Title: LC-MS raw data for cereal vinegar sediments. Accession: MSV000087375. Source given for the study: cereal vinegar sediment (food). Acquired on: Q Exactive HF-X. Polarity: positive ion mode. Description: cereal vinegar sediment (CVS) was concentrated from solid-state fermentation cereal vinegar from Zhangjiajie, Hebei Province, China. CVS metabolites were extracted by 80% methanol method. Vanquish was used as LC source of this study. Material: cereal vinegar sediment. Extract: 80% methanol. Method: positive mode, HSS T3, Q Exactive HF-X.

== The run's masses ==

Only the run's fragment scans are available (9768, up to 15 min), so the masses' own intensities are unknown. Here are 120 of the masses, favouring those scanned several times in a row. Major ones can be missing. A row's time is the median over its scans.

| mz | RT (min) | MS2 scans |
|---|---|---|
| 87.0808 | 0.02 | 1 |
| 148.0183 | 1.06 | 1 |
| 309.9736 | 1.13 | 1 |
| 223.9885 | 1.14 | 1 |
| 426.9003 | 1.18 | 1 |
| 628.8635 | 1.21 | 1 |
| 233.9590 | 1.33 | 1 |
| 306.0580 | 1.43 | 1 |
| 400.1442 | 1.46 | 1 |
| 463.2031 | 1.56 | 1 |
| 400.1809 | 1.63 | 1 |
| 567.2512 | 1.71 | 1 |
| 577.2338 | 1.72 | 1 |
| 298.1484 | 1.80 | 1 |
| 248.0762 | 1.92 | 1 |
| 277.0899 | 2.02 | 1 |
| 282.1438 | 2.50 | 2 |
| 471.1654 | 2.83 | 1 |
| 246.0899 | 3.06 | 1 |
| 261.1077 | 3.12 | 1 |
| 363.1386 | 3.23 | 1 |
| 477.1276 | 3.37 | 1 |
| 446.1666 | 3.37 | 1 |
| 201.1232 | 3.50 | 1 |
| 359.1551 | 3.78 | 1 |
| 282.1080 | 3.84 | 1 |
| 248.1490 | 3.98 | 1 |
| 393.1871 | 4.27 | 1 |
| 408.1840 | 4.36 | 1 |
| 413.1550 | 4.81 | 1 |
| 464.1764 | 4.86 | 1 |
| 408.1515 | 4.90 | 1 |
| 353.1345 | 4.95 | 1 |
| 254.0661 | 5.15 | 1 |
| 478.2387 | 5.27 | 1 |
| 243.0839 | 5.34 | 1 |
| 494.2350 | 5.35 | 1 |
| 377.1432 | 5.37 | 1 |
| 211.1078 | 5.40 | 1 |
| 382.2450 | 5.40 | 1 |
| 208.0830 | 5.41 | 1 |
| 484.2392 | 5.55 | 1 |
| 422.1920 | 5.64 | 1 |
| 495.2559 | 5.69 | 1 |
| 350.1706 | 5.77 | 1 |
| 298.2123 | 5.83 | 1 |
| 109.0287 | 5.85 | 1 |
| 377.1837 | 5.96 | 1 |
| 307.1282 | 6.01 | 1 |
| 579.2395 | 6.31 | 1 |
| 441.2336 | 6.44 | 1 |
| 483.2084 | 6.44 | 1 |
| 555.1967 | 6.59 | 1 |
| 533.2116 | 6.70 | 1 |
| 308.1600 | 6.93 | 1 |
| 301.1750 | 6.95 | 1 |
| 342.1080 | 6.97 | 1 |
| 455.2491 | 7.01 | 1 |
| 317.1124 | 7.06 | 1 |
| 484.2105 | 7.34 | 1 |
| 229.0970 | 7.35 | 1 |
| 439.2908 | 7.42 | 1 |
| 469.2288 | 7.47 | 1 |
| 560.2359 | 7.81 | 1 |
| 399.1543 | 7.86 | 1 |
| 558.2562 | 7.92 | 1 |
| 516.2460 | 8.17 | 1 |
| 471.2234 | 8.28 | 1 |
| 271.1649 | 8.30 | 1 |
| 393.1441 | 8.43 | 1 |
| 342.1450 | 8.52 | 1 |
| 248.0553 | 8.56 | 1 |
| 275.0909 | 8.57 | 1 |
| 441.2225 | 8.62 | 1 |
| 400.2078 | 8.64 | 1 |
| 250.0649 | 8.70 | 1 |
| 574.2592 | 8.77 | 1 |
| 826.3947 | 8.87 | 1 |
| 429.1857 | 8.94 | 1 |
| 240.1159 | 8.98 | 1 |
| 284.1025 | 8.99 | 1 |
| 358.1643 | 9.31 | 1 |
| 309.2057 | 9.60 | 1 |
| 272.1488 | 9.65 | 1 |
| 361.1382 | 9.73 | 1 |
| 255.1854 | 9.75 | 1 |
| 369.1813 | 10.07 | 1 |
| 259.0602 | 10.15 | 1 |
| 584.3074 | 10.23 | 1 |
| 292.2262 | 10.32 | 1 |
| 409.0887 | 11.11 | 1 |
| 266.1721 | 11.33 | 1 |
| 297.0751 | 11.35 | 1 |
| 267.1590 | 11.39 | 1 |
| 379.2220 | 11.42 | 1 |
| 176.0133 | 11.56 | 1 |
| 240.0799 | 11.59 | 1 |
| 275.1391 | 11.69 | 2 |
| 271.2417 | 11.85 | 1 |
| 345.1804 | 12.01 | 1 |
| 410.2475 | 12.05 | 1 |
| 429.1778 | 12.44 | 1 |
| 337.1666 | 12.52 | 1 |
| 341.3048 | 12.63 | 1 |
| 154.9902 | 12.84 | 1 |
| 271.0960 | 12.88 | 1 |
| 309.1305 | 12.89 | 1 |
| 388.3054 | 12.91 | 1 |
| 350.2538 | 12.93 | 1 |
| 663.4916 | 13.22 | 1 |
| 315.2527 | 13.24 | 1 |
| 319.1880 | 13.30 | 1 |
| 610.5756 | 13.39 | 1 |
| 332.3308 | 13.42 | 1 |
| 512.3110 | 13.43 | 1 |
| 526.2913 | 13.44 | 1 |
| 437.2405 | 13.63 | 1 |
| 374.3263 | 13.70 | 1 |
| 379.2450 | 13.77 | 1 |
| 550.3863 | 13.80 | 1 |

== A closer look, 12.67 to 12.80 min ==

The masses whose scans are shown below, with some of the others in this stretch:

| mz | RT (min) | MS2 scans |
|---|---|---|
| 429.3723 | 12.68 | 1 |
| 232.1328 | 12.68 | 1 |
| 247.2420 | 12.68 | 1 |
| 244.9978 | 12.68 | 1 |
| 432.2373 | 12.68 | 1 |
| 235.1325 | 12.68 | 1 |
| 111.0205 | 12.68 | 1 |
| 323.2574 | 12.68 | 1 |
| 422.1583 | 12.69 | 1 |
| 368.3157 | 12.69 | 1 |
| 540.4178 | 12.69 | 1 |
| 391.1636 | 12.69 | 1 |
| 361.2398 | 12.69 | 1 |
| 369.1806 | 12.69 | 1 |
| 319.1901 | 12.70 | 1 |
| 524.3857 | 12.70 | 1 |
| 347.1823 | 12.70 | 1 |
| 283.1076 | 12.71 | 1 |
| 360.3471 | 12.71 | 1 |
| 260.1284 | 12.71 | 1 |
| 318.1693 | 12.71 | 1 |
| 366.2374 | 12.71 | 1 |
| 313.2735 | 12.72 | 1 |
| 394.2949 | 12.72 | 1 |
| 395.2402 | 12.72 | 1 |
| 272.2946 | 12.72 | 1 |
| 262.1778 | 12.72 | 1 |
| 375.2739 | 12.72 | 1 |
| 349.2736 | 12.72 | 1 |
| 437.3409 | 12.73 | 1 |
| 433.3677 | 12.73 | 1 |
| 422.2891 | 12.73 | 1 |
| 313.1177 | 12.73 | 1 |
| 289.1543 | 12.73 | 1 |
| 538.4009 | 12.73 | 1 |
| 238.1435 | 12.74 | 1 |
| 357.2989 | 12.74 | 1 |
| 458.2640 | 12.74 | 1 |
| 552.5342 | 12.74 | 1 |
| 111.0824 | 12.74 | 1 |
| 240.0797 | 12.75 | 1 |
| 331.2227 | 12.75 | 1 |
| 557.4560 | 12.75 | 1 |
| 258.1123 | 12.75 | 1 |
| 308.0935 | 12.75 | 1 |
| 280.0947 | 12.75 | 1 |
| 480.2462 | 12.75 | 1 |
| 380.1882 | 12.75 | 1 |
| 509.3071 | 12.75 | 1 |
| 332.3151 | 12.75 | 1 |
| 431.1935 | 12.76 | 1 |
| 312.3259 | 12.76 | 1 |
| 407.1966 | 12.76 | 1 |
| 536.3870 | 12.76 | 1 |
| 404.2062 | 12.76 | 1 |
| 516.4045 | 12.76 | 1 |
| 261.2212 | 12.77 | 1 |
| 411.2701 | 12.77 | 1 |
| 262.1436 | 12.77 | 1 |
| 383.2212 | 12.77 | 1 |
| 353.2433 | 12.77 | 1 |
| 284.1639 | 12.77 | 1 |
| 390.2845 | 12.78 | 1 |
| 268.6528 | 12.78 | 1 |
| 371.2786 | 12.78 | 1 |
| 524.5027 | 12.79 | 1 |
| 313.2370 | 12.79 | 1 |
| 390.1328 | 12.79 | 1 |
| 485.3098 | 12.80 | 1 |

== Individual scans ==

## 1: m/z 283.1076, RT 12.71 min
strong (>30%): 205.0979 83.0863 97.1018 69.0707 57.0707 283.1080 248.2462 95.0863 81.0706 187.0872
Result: Ion formula probably C16H15N2O3+. This spectrum alone may not be enough to confirm it.

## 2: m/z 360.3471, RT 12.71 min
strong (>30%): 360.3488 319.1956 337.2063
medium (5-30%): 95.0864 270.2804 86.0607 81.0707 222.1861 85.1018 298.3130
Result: By mass alone: 95.0864 C7H11+, 86.0607 C4H8NO+, 85.1018 C6H13+, 81.0707 C6H9+.

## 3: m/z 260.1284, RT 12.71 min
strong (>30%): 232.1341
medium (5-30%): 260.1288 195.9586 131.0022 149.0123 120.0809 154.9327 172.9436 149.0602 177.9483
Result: The ion is C15H18NO3+. Confidence 0.99.

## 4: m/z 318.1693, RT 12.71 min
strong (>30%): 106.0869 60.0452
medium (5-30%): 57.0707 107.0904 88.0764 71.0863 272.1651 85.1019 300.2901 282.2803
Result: The ion is C18H24NO4+. Confidence 0.97.

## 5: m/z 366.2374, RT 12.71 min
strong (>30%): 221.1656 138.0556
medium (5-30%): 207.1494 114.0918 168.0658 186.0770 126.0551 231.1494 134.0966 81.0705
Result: By mass alone: 168.0658 C8H10NO3+, 138.0556 C7H8NO2+, 134.0966 C9H12N+, 126.0551 C6H8NO2+, 114.0918 C6H12NO+.

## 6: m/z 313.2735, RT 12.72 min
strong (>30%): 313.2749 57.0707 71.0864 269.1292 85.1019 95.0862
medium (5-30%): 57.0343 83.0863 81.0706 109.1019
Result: Probably MG 16:0, C19H38O4, as [M+H-H2O]+. Confidence 0.82.

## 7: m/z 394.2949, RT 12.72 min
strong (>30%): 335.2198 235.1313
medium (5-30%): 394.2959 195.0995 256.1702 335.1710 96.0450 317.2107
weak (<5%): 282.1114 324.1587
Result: Ion formula probably C23H40NO4+. This ion alone may not settle the call.

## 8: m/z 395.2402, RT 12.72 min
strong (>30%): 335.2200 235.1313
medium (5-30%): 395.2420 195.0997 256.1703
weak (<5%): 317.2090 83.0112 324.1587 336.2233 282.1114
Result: Ion C20H36NaO6+, likely [M+Na]+ of C20H36O6; structure open. Confidence 0.99.
Ranked candidates for C20H36O6 [M+Na]+: CCCCCC(O)C(C=CC(O)CCCCCCCC(=O)O)OC(C)=O (in silico) 0.07; CCCCCC(OC(C)=O)C(O)C=CC(O)CCCCCCCC(=O)O (in silico) 0.03; none of these 0.90

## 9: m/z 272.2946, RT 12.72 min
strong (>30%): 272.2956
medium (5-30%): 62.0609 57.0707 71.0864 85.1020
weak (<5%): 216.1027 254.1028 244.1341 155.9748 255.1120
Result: Ion C17H38NO+, likely [M+H]+ of C17H37NO; structure open. Confidence 0.95.
Ranked candidates for C17H37NO [M+H]+: CCCCCCCCCCCCCC(C)NCCO (in silico) 0.12; 2-pentadecoxyethanamine, CCCCCCCCCCCCCCCOCCN 0.10; none of these 0.78

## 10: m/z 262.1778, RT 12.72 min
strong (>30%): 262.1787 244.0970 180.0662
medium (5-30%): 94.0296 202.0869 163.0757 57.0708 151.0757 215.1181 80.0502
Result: The ion is C14H25NNaO2+. This ion alone may not settle the call.

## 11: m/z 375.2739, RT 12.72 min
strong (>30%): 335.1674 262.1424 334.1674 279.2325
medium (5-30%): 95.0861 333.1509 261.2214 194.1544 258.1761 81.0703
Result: The ion is C20H39O6+. This scan alone may not settle the call.

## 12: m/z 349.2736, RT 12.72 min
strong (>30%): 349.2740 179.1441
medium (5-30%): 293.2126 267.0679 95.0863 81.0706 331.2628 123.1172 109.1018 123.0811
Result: The ion is C22H37O3+. Confidence 0.98.
Ranked candidates for C22H36O3 [M+H]+: CCCC=Cc1oc(CCCCCCCCCCC(=O)O)c(C)c1C 0.34; none of these 0.66

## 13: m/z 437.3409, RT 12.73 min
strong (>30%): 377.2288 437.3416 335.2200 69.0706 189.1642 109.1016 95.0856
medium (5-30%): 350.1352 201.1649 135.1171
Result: Ion formula probably C30H45O2+. Confidence 0.68.

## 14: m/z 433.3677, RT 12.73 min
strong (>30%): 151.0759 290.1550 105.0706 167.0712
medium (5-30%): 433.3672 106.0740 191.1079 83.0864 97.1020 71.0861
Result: By mass alone: 167.0712 C9H11O3+, 105.0706 C8H9+, 97.1020 C7H13+, 83.0864 C6H11+, 71.0861 C5H11+.

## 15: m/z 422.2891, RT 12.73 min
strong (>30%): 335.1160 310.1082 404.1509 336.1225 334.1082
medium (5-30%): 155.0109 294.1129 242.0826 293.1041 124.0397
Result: By mass alone: 124.0397 C6H6NO2+.

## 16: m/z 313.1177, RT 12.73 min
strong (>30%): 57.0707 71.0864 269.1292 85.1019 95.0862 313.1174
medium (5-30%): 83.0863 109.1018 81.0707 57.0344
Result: Losses from the precursor: CO2 to 269.1292. By mass alone: 109.1018 C8H13+, 95.0862 C7H11+, 85.1019 C6H13+, 83.0863 C6H11+, 81.0707 C6H9+.

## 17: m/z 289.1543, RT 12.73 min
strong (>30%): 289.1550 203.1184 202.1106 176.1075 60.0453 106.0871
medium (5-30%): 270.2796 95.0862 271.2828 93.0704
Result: Ion formula probably C16H21N2O3+. This spectrum alone may not be enough to confirm it. Confidence 0.60.

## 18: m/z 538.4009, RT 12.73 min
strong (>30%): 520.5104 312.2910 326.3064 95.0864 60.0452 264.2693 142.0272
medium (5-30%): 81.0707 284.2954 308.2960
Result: By mass alone: 95.0864 C7H11+, 81.0707 C6H9+.

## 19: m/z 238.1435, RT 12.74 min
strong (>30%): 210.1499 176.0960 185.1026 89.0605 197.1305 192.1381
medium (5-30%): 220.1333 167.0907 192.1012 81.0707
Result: The ion is C13H20NO3+. Confidence 0.94.

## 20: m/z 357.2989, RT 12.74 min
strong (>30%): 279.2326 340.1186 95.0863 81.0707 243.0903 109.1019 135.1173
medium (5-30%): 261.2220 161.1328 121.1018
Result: Ion formula probably C21H41O4+. Confidence 0.66.

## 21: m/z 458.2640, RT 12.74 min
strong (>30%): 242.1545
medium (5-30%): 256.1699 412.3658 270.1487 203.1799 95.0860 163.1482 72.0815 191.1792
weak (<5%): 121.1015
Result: By mass alone: 95.0860 C7H11+, 72.0815 C4H10N+.

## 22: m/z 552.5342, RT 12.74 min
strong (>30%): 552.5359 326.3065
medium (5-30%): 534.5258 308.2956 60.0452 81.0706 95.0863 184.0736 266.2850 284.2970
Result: Losses from the precursor: H2O to 534.5258. A weak lead: Cer 35:0;O3, C35H71NO4, [M+H-H2O]+. Confidence 0.55.

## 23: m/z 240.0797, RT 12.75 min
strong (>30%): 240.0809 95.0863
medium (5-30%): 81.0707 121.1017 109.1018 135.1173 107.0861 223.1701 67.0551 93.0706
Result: By mass alone: 121.1017 C9H13+, 109.1018 C8H13+, 95.0863 C7H11+, 81.0707 C6H9+. Formula candidates: C10H14N3O2S+, score 0.52. Top candidate: [M+H]+ of C10H13N3O2S.

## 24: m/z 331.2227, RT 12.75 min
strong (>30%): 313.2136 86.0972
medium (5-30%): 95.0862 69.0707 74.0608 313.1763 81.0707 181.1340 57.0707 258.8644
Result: Formula only (level 4): C16H30N2O5, [M+H]+.

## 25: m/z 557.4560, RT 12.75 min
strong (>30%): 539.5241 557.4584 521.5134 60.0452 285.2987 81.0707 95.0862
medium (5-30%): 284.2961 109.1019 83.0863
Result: Ion formula probably C36H61O4+. This ion alone may not settle the call. Some main peaks are unassigned, so the spectrum may be mixed.

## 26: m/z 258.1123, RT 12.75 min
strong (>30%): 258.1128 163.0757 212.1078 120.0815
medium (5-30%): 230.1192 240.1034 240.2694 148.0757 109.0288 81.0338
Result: The ion is C15H16NO3+. Confidence 0.99.

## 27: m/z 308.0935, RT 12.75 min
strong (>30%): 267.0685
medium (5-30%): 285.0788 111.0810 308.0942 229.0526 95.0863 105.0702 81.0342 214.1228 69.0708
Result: By mass alone: 111.0810 C7H11O+, 105.0702 C8H9+, 95.0863 C7H11+, 81.0342 C5H5O+.

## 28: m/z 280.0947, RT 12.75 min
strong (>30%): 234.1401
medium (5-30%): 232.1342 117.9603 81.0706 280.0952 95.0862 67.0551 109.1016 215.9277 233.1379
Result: Ion formula probably C15H15NNaO3+. This ion alone may not settle the call. Some main peaks are unassigned, so the spectrum may be mixed.

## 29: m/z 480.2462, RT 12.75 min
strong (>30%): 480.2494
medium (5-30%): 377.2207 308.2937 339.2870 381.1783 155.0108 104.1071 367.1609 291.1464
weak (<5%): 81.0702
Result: By mass alone: 104.1071 C5H14NO+, 81.0702 C6H9+. Commonly read as 104.1071 (choline), though other structures fit.

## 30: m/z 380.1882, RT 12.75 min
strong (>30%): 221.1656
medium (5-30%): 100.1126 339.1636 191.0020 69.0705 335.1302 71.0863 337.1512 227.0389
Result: By mass alone: 100.1126 C6H14N+, 71.0863 C5H11+, 69.0705 C5H9+.

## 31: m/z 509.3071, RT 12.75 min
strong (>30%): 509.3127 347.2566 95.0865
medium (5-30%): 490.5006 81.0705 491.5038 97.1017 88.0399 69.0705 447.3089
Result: Losses from the precursor: C6H10O5 to 347.2566. By mass alone: 97.1017 C7H13+, 88.0399 C3H6NO2+, 81.0705 C6H9+, 69.0705 C5H9+.

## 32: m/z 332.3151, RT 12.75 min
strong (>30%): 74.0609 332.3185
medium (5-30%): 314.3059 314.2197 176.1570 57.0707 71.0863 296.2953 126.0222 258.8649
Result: Losses from the precursor: H2O to 314.3059, 2 H2O to 296.2953. Ion formula probably C19H42NO3+. Confidence 0.61.

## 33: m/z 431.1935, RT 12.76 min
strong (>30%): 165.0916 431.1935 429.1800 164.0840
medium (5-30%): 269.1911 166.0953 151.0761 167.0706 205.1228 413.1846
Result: Losses from the precursor: H2O to 413.1846. By mass alone: 151.0761 C9H11O2+. Formula candidates: C24H28N2NaO4+, score 0.16; C21H27N4O6+, score 0.09.

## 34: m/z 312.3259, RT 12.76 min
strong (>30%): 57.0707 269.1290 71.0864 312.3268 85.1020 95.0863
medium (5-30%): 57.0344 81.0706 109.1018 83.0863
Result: Ion C20H42NO+, likely [M+H]+ of C20H41NO; structure open. Confidence 0.79.

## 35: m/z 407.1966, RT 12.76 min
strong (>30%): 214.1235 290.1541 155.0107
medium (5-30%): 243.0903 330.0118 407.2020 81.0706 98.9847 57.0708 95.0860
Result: By mass alone: 95.0860 C7H11+, 81.0706 C6H9+.

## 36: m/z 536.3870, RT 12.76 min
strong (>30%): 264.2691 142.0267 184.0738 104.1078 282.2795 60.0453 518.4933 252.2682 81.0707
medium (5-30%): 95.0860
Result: By mass alone: 104.1078 C5H14NO+, 95.0860 C7H11+, 81.0707 C6H9+. Commonly read as 104.1078 (choline), though other structures fit.

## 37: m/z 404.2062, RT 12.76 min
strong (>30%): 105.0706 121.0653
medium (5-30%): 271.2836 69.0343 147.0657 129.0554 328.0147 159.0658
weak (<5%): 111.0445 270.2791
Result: Ion C22H30NO6+, likely [M+NH4]+ of C22H26O6; structure open. Confidence 0.96.
Ranked candidates for C22H26O6 [M+NH4]+: Cc1ccc(C2OC3COC(c4ccc(C)cc4)OC3C(C(O)CO)O2)cc1 0.47; Cc1ccc(C2OCC(C(O)C(O)C3COC(c4ccc(C)cc4)O3)O2)cc1 0.09; Cc1ccccc1C1OC2COC(c3ccccc3C)OC2C(C(O)CO)O1 0.04; Cc1ccc(C2OCC(C3OC(c4ccc(C)cc4)OC3C(O)CO)O2)cc1 0.03; none of these 0.37

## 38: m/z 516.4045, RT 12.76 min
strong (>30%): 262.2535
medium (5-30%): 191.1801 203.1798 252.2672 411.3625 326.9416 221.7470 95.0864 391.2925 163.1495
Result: Ion formula probably C32H54NO4+. Confidence 0.69.

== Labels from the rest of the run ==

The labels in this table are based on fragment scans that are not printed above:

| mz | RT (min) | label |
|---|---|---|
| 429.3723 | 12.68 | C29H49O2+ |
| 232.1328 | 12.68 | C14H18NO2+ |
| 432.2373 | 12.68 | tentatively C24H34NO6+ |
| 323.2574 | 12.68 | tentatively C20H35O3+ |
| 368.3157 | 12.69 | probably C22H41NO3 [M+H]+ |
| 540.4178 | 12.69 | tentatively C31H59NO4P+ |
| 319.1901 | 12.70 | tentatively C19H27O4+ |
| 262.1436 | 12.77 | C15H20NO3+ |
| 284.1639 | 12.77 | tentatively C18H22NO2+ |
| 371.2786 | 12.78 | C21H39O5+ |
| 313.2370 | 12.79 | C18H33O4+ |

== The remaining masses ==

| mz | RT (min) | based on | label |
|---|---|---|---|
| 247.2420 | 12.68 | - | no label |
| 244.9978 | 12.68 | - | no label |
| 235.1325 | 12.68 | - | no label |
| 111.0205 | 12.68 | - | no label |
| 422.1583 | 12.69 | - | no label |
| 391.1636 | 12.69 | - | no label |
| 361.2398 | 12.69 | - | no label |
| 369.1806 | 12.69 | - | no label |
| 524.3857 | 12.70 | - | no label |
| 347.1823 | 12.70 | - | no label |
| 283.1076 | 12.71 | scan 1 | tentatively C16H15N2O3+ |
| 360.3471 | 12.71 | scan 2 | no label |
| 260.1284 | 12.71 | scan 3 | C15H18NO3+ |
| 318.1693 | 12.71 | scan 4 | C18H24NO4+ |
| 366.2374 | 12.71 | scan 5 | no label |
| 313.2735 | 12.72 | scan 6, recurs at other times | likely MG 16:0, C19H38O4 [M+H-H2O]+ (perhaps background, or a peak's tail) |
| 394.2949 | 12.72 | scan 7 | tentatively C23H40NO4+ |
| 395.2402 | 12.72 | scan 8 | probably C20H36O6 [M+Na]+ |
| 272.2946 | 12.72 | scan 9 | probably C17H37NO [M+H]+ |
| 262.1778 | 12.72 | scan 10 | probably C14H25NNaO2+ |
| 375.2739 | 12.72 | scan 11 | probably C20H39O6+ |
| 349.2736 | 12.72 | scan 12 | C22H37O3+ |
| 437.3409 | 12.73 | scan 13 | tentatively C30H45O2+ |
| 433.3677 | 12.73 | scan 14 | no label |
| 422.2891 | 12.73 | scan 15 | no label |
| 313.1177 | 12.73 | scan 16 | no label |
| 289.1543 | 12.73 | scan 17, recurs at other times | tentatively C16H21N2O3+ (perhaps background, or a peak's tail) |
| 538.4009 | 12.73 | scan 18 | no label |
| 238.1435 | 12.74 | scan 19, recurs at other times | C13H20NO3+ (perhaps background, or a peak's tail) |
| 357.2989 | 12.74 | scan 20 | tentatively C21H41O4+ |
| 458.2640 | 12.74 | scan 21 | no label |
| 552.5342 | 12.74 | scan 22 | tentatively Cer 35:0;O3, C35H71NO4 [M+H-H2O]+ |
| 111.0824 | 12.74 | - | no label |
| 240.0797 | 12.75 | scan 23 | no label |
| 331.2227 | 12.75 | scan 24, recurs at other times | probably C16H30N2O5 [M+H]+ (perhaps background, or a peak's tail) |
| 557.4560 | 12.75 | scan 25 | tentatively C36H61O4+ (the spectrum may be mixed) |
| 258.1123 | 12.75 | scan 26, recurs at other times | C15H16NO3+ (perhaps background, or a peak's tail) |
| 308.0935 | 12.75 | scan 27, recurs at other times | no label (perhaps background, or a peak's tail) |
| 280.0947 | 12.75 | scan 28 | tentatively C15H15NNaO3+ (the spectrum may be mixed) |
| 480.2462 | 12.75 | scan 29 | no label |
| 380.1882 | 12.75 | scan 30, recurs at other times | no label (perhaps background, or a peak's tail) |
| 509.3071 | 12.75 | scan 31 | no label |
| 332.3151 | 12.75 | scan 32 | tentatively C19H42NO3+ |
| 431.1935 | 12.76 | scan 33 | no label |
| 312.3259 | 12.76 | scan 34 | probably C20H41NO [M+H]+ |
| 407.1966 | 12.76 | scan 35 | no label |
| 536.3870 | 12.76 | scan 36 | no label |
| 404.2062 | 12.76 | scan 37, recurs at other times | probably C22H26O6 [M+NH4]+ (perhaps background, or a peak's tail) |
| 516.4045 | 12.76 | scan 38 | tentatively C32H54NO4+ |
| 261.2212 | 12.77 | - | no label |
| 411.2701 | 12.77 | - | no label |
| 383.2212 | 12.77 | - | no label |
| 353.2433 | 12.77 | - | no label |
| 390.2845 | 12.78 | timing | probably [M+NH4]+ of the molecule that gives 395.2402 (C20H36O6) |
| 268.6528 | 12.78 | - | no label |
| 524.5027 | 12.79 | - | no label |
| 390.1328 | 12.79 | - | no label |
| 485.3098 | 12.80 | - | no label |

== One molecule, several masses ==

- At 12.72 min, 2 masses probably come from one molecule, C20H36O6: 395.2402 [M+Na]+ and 390.2845 [M+NH4]+.